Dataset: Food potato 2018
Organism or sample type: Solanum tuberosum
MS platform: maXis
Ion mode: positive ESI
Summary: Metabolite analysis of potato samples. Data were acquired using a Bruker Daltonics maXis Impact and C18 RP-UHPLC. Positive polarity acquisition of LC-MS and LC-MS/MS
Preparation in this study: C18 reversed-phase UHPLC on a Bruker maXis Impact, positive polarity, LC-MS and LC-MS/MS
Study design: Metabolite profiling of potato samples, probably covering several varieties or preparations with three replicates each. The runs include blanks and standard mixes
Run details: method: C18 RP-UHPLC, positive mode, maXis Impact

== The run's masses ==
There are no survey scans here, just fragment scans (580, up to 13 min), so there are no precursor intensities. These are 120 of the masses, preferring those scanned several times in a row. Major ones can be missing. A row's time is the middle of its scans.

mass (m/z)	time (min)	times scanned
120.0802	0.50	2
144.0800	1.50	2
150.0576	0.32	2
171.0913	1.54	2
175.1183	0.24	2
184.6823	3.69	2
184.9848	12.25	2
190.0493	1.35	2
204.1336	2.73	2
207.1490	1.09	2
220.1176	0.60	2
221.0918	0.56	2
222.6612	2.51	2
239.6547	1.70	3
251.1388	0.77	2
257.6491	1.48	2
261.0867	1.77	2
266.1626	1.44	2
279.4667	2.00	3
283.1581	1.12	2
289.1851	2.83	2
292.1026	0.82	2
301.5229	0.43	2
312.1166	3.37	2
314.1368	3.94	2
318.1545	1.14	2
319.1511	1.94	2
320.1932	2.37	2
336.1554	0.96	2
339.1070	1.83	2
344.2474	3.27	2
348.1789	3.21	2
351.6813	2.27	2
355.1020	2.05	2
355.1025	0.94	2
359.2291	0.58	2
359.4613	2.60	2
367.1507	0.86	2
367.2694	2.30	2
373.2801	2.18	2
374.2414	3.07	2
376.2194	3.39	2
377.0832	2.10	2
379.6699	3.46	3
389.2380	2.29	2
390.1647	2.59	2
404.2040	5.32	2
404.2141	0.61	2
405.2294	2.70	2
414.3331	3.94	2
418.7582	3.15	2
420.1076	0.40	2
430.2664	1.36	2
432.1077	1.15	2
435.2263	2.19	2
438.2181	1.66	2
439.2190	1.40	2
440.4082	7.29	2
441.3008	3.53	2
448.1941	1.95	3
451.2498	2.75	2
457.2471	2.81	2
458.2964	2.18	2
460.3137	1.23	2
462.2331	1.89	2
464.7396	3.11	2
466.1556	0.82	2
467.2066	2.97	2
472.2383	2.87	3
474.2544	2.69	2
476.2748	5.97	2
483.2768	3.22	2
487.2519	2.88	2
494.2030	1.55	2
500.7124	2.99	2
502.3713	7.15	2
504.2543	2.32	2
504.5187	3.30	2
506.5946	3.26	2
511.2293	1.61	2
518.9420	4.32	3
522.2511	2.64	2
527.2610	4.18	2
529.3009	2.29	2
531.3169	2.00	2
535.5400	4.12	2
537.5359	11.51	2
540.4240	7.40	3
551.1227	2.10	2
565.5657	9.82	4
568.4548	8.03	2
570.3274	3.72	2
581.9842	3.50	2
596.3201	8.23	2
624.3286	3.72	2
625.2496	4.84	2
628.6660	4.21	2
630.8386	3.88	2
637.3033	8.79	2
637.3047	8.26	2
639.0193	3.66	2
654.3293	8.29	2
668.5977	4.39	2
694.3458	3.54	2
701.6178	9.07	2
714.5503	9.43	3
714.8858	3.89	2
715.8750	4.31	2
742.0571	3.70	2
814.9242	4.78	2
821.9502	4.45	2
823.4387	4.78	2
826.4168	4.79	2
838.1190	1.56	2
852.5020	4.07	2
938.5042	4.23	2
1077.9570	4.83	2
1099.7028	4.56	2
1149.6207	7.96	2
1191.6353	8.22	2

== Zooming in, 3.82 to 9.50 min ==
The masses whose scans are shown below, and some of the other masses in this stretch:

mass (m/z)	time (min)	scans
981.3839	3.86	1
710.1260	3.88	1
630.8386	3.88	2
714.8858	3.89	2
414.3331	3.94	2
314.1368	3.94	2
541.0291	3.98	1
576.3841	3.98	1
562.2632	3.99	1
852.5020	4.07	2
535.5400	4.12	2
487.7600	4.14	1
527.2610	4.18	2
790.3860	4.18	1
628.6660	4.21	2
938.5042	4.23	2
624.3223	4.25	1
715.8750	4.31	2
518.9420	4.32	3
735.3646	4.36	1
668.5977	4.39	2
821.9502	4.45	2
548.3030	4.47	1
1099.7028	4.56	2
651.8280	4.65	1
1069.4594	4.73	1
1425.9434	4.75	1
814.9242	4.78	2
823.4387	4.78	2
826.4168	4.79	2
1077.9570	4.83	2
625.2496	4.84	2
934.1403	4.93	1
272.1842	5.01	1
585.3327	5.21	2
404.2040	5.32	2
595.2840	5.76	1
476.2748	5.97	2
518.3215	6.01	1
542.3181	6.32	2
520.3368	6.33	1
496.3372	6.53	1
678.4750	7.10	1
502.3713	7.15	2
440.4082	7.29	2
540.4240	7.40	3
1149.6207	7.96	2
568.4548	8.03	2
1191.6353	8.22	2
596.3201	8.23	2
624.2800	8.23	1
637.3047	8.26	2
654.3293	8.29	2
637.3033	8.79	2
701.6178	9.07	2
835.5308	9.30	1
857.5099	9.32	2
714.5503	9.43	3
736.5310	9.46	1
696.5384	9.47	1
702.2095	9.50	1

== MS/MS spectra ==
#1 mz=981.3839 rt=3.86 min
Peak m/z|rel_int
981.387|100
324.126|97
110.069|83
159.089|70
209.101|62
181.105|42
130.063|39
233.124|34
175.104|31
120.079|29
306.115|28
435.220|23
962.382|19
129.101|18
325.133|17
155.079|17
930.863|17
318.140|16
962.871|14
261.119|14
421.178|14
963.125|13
Not annotated.

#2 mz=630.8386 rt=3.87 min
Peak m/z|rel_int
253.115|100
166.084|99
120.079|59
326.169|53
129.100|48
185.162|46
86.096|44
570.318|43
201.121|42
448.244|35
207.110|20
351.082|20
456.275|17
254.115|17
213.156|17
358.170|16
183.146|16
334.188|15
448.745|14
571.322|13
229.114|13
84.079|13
By mass alone: 86.096 C5H12N+. Often a marker: 86.096 (leucine or isoleucine immonium); isomers are possible.

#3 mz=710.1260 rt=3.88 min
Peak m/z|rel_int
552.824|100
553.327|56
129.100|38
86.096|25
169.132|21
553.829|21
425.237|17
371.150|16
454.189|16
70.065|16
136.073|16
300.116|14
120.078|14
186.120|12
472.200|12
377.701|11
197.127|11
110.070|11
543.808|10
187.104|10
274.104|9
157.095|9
By mass alone: 86.096 C5H12N+, 70.065 C4H8N+. Often a marker: 86.096 (leucine or isoleucine immonium), 70.065 (proline immonium); isomers are possible.

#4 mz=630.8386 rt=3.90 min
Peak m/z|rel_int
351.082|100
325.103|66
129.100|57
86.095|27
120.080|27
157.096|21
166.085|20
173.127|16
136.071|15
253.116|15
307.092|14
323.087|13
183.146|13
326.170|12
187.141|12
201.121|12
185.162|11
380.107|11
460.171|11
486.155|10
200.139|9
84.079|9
By mass alone: 86.095 C5H12N+. Often a marker: 86.095 (leucine or isoleucine immonium); isomers are possible.

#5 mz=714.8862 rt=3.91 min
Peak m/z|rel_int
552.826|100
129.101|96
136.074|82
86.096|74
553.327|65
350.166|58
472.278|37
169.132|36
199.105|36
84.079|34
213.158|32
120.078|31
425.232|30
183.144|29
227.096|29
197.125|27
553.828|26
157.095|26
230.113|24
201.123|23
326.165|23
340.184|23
By mass alone: 86.096 C5H12N+, 84.079 C5H10N+. Often a marker: 86.096 (leucine or isoleucine immonium), 84.079 (lysine or pipecolate immonium); isomers are possible.

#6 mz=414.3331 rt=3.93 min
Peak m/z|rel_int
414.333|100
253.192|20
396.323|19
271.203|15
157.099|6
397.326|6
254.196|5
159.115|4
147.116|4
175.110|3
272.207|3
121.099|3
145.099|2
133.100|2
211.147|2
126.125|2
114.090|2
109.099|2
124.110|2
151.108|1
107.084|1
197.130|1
C27H43NO2, seen as [M+H]+. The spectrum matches Solasodine, CC1CCC2(NC1)OC1CC3C4CC=C5CC(O)CCC5(C)C4CCC3(C)C1C2C (MSI level 2). Belongs to Lipids and lipid-like molecules / Steroids and steroid derivatives.
Fragment ions:
  107.084 C8H11+
  109.099 C8H13+
  114.090 C6H12NO+
  124.110 C8H14N+
  133.100 C10H13+
  145.099 C11H13+
  147.116 C11H15+
  157.099 C12H13+
  159.115 C12H15+
  175.110 C12H15O+
  197.130 C15H17+
  211.147 C16H19+
  253.192 C19H25+
  271.203 C19H27O+
  396.323 C27H42NO+
  414.333 C27H44NO2+ precursor

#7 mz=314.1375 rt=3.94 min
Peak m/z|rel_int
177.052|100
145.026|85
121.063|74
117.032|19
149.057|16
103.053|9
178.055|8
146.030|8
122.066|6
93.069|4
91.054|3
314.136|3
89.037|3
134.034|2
C18H19NO4, seen as [M+H]+. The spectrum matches feruloyltyramine, COc1cc(C=CC(=O)NCCc2ccc(O)cc2)ccc1O (MSI level 2). Class: Phenols.
Fragment ions:
  89.037 C7H5+
  91.054 C7H7+ benzyl/tropylium
  93.069 C7H9+
  103.053 C8H7+
  117.032 C8H5O+
  121.063 C8H9O+ (piece *CCc1ccc(O)cc1)
  145.026 C9H5O2+
  177.052 C10H9O3+ feruloyl acylium
  314.136 C18H20NO4+ precursor

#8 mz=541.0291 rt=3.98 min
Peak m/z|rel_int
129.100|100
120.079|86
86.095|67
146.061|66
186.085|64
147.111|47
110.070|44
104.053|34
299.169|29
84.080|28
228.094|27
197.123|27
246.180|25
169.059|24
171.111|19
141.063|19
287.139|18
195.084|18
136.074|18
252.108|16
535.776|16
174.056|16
By mass alone: 147.111 C6H15N2O2+, 86.095 C5H12N+, 84.080 C5H10N+. Often a marker: 86.095 (leucine or isoleucine immonium), 84.080 (lysine or pipecolate immonium); isomers are possible.

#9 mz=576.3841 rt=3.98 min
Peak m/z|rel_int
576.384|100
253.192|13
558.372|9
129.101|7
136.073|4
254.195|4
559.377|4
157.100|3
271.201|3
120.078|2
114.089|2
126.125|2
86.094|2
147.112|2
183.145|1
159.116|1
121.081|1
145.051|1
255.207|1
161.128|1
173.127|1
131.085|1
Tentative composition C33H54NO7+. This scan alone may not settle the call.
Fragment ions:
  131.085 C10H11+
  157.100 C12H13+
  159.116 C12H15+
  253.192 C19H25+
  255.207 C19H27+
  558.372 C33H52NO6+
  576.384 C33H54NO7+ precursor
Chance of each structure for C33H53NO7 [M+H]+:
  3beta-{O-glucopyranosyloxy}-22alphaN-spirosol-5-ene, CC1CCC2(NC1)OC1CC3C4CC=C5CC(OC6OC(CO)C(O)C(O)C6O)CCC5(C)C4CCC3(C)C1C2C, p=0.13
  other, p=0.87

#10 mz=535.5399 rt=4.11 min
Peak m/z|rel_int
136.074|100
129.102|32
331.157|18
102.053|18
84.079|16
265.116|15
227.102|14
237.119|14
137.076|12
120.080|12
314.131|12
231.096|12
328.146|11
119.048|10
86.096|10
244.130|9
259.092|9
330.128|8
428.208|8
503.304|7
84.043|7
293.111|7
By mass alone: 102.053 C4H8NO2+, 86.096 C5H12N+, 84.079 C5H10N+. Often a marker: 84.079 (lysine or pipecolate immonium); isomers are possible.

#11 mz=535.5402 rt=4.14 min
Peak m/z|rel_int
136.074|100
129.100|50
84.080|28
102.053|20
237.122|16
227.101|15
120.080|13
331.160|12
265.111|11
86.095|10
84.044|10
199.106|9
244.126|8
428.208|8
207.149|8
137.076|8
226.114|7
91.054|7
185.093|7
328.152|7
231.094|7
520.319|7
By mass alone: 102.053 C4H8NO2+, 91.054 C7H7+, 86.095 C5H12N+, 84.080 C5H10N+, 84.044 C4H6NO+. Often a marker: 84.080 (lysine or pipecolate immonium); isomers are possible.

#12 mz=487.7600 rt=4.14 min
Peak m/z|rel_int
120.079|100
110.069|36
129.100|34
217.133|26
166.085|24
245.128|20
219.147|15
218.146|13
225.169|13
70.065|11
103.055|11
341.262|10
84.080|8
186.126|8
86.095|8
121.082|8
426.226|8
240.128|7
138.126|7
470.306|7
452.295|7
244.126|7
By mass alone: 103.055 C8H7+, 86.095 C5H12N+, 84.080 C5H10N+, 70.065 C4H8N+.

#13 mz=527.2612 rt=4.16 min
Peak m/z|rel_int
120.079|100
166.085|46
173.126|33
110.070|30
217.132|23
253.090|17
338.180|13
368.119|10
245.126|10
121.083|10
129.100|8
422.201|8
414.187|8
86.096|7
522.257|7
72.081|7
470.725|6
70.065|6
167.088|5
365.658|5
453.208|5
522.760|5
By mass alone: 86.096 C5H12N+, 72.081 C4H10N+, 70.065 C4H8N+.

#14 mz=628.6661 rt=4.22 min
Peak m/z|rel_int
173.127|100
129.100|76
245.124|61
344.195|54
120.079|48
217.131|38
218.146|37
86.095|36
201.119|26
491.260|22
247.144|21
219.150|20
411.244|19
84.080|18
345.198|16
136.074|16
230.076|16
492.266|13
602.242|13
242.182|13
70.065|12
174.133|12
By mass alone: 86.095 C5H12N+, 84.080 C5H10N+, 70.065 C4H8N+. Often a marker: 86.095 (leucine or isoleucine immonium), 84.080 (lysine or pipecolate immonium); isomers are possible.

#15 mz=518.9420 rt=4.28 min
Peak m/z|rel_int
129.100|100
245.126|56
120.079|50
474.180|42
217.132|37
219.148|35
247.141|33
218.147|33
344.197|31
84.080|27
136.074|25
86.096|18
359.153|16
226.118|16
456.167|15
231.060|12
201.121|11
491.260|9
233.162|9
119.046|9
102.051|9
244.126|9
By mass alone: 86.096 C5H12N+, 84.080 C5H10N+. Often a marker: 86.096 (leucine or isoleucine immonium), 84.080 (lysine or pipecolate immonium); isomers are possible.

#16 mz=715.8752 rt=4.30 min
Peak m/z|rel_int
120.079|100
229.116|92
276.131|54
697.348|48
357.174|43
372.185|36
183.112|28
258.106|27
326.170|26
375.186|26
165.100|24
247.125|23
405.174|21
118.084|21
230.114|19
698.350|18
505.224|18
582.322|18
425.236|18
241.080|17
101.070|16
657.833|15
By mass alone: 118.084 C5H12NO2+, 101.070 C4H9N2O+.

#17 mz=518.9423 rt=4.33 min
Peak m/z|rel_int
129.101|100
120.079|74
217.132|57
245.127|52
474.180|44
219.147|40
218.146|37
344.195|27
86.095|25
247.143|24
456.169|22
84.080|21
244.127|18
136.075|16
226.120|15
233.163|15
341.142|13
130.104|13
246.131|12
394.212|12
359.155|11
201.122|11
By mass alone: 86.095 C5H12N+, 84.080 C5H10N+. Often a marker: 86.095 (leucine or isoleucine immonium), 84.080 (lysine or pipecolate immonium); isomers are possible.

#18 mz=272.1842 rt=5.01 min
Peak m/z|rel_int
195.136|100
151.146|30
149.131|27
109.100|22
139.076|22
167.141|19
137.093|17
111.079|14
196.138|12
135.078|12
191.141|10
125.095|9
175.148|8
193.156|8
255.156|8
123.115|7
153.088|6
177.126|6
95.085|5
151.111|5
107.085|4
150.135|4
Ion C14H26NO4+, likely [M+NH4]+ of C14H22O4; structure open.
Fragment ions:
  95.085 C7H11+
  107.085 C8H11+
  109.100 C8H13+
  111.079 C7H11O+
  123.115 C9H15+
  125.095 C8H13O+
  135.078 C9H11O+
  139.076 C8H11O2+
  149.131 C11H17+
  151.111 C10H15O+
  151.146 C11H19+
  167.141 C11H19O+
  175.148 C13H19+
  177.126 C12H17O+
  191.141 C13H19O+
  195.136 C12H19O2+
  255.156 C14H23O4+

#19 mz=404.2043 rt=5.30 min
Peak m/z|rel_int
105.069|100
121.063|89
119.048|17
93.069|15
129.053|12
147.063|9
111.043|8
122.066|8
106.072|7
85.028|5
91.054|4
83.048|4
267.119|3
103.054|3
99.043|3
Ion formula C22H30NO6+; adduct and structure open.
Fragment ions:
  83.048 C5H7O+
  85.028 C4H5O2+
  91.054 C7H7+
  93.069 C7H9+
  105.069 C8H9+
  111.043 C6H7O2+
  119.048 C8H7O+
  121.063 C8H9O+
  129.053 C6H9O3+
  147.063 C6H11O4+

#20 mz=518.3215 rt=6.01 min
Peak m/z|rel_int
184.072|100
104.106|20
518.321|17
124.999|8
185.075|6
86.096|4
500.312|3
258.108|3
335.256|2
Fragments are those of a lysophosphatidylcholine. Mass fits LPC 18:3, C26H48NO7P, as [M+H]+. The chain is known only by its carbons and double bonds.
Fragment ions:
  86.096 C5H12N+
  104.106 C5H14NO+
  124.999 C2H6O4P+
  184.072 C5H15NO4P+
  518.321 C26H49NO7P+ precursor

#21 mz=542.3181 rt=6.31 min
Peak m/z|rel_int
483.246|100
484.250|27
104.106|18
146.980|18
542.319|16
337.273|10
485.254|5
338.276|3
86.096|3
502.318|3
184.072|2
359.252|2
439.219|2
Ion C26H50NNaO7P+, likely [M+Na]+ of C26H50NO7P; structure open.
Fragment ions:
  104.106 C5H14NO+
  146.980 C2H5NaO4P+
  337.273 C21H37O3+
  483.246 C23H41NaO7P+
  542.319 C26H50NNaO7P+ precursor

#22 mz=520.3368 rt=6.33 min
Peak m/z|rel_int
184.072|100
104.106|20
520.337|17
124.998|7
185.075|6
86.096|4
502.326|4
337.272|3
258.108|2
Appears at about the same time as scan 21, and together they fit one molecule, C26H50NO7P, as [M+Na]+ there and [M+H]+ here. Fragments are those of a lysophosphatidylcholine. Mass fits LPC 18:2, C26H50NO7P, as [M+H]+.
Fragment ions:
  86.096 C5H12N+
  104.106 C5H14NO+
  124.998 C2H6O4P+
  184.072 C5H15NO4P+
  520.337 C26H51NO7P+ precursor

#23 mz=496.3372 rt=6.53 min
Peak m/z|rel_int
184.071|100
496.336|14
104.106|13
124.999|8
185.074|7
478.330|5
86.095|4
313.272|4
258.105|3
Lipid: LPC 16:0 (C24H50NO7P, [M+H]+).
Fragment ions:
  104.106 C5H14NO+
  124.999 C2H6O4P+
  184.071 C5H15NO4P+
  478.330 C24H49NO6P+
  496.336 C24H51NO7P+ precursor

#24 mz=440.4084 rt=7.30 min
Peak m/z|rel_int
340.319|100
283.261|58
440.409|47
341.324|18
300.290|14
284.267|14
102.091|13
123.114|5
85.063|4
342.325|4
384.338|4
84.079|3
Ion C27H54NO3+, likely [M+H]+ of C27H53NO3; structure open.
Fragment ions:
  85.063 C5H9O+
  102.091 C5H12NO+
  283.261 C18H35O2+
  300.290 C18H38NO2+
  340.319 C21H42NO2+
  440.409 C27H54NO3+ precursor
Chance of each structure for C27H53NO3 [M+H]+:
  CCCCCCCCCCCCCCCC(=O)OCCN1C(C)(C)CC(O)CC1(C)C (in silico), p=0.20
  other, p=0.80

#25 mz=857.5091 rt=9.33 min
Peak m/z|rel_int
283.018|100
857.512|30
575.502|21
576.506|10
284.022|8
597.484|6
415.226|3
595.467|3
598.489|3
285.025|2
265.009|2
Ion C43H79NaO13P+, likely [M+Na]+ of C43H79O13P; structure open. Class: Glycerophospholipids.

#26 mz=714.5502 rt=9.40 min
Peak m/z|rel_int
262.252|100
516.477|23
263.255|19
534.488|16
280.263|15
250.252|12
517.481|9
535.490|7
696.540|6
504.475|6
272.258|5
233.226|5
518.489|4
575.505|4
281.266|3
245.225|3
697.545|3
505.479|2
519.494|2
A weak lead: HexCer 34:2;O3, C40H75NO9, [M+H]+.
Fragment ions:
  233.226 C17H29+
  250.252 C17H32N+
  262.252 C18H32N+
  272.258 C16H34NO2+
  280.263 C18H34NO+
  504.475 C33H62NO2+
  516.477 C34H62NO2+
  518.489 C34H64NO2+
  534.488 C34H64NO3+
  575.505 C37H67O4+
  696.540 C40H74NO8+

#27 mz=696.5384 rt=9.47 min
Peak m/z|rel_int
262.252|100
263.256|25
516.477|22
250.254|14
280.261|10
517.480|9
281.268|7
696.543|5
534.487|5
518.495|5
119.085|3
Appears at about the same time as scan 26, and the two masses fit one molecule, C40H75NO9, as [M+H]+ there and [M+H-H2O]+ here. That would make the ion C40H74NO8+.
Fragment ions:
  262.252 C18H32N+
  280.261 C18H34NO+
  516.477 C34H62NO2+
  534.487 C34H64NO3+
  696.543 C40H74NO8+ precursor

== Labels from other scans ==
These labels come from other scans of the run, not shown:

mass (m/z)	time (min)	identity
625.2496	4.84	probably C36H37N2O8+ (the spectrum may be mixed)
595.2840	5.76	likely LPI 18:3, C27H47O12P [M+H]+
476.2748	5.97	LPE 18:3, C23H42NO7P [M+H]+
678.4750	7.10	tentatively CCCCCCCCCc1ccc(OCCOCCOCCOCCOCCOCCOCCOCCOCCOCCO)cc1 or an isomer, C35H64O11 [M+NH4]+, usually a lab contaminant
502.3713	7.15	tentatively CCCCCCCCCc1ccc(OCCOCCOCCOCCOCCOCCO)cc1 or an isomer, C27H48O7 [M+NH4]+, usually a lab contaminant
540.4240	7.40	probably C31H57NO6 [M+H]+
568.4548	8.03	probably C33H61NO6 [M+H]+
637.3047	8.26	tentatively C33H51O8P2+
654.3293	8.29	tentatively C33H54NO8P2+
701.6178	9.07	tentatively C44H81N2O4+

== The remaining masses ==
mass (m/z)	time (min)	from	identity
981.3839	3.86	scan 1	unknown
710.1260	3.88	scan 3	unknown
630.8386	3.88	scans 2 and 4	unknown
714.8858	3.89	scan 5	unknown
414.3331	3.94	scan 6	putatively Solasodine, C27H43NO2 [M+H]+
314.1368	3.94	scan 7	putatively feruloyltyramine, C18H19NO4 [M+H]+
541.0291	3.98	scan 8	unknown
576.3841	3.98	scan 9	tentatively C33H54NO7+
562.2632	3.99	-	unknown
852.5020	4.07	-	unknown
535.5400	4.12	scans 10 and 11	unknown
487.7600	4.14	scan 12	unknown
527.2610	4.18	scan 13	unknown
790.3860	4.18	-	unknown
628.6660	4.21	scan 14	unknown
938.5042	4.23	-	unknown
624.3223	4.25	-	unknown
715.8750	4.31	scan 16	unknown
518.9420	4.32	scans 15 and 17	unknown
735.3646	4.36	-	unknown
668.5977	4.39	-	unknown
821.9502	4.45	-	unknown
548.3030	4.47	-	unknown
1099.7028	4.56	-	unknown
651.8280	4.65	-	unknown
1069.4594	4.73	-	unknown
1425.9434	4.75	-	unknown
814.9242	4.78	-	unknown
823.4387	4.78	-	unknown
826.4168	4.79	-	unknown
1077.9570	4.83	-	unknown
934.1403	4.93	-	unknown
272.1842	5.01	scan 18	probably C14H22O4 [M+NH4]+
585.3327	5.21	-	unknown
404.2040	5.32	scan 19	C22H30NO6+
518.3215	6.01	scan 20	LPC 18:3, C26H48NO7P [M+H]+
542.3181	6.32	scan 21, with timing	probably [M+Na]+ of the molecule that gives 520.3368 (LPC 18:2)
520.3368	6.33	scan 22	LPC 18:2, C26H50NO7P [M+H]+
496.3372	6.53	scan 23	LPC 16:0, C24H50NO7P [M+H]+
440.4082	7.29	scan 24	probably C27H53NO3 [M+H]+
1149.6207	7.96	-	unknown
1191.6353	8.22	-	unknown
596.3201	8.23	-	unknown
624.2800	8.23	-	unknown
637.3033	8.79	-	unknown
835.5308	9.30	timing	probably [M+H]+ of the molecule that gives 857.5099 (C43H79O13P)
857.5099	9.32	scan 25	probably C43H79O13P [M+Na]+
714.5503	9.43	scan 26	tentatively HexCer 34:2;O3, C40H75NO9 [M+H]+
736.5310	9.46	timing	probably [M+Na]+ of the molecule that gives 714.5503 (tentatively HexCer 34:2;O3)
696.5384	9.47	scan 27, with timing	probably [M+H-H2O]+ of the molecule that gives 714.5503 (tentatively HexCer 34:2;O3)
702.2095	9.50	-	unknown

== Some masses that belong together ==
- At 6.33 min, 2 masses probably come from one molecule, LPC 18:2 (C26H50NO7P): 520.3368 [M+H]+ and 542.3181 [M+Na]+.
- At 9.32 min, 2 masses probably come from one molecule, C43H79O13P: 857.5099 [M+Na]+ and 835.5308 [M+H]+.
- At 9.43 min, 3 masses probably come from one molecule, tentatively HexCer 34:2;O3 (C40H75NO9): 714.5503 [M+H]+, 736.5310 [M+Na]+ and 696.5384 [M+H-H2O]+.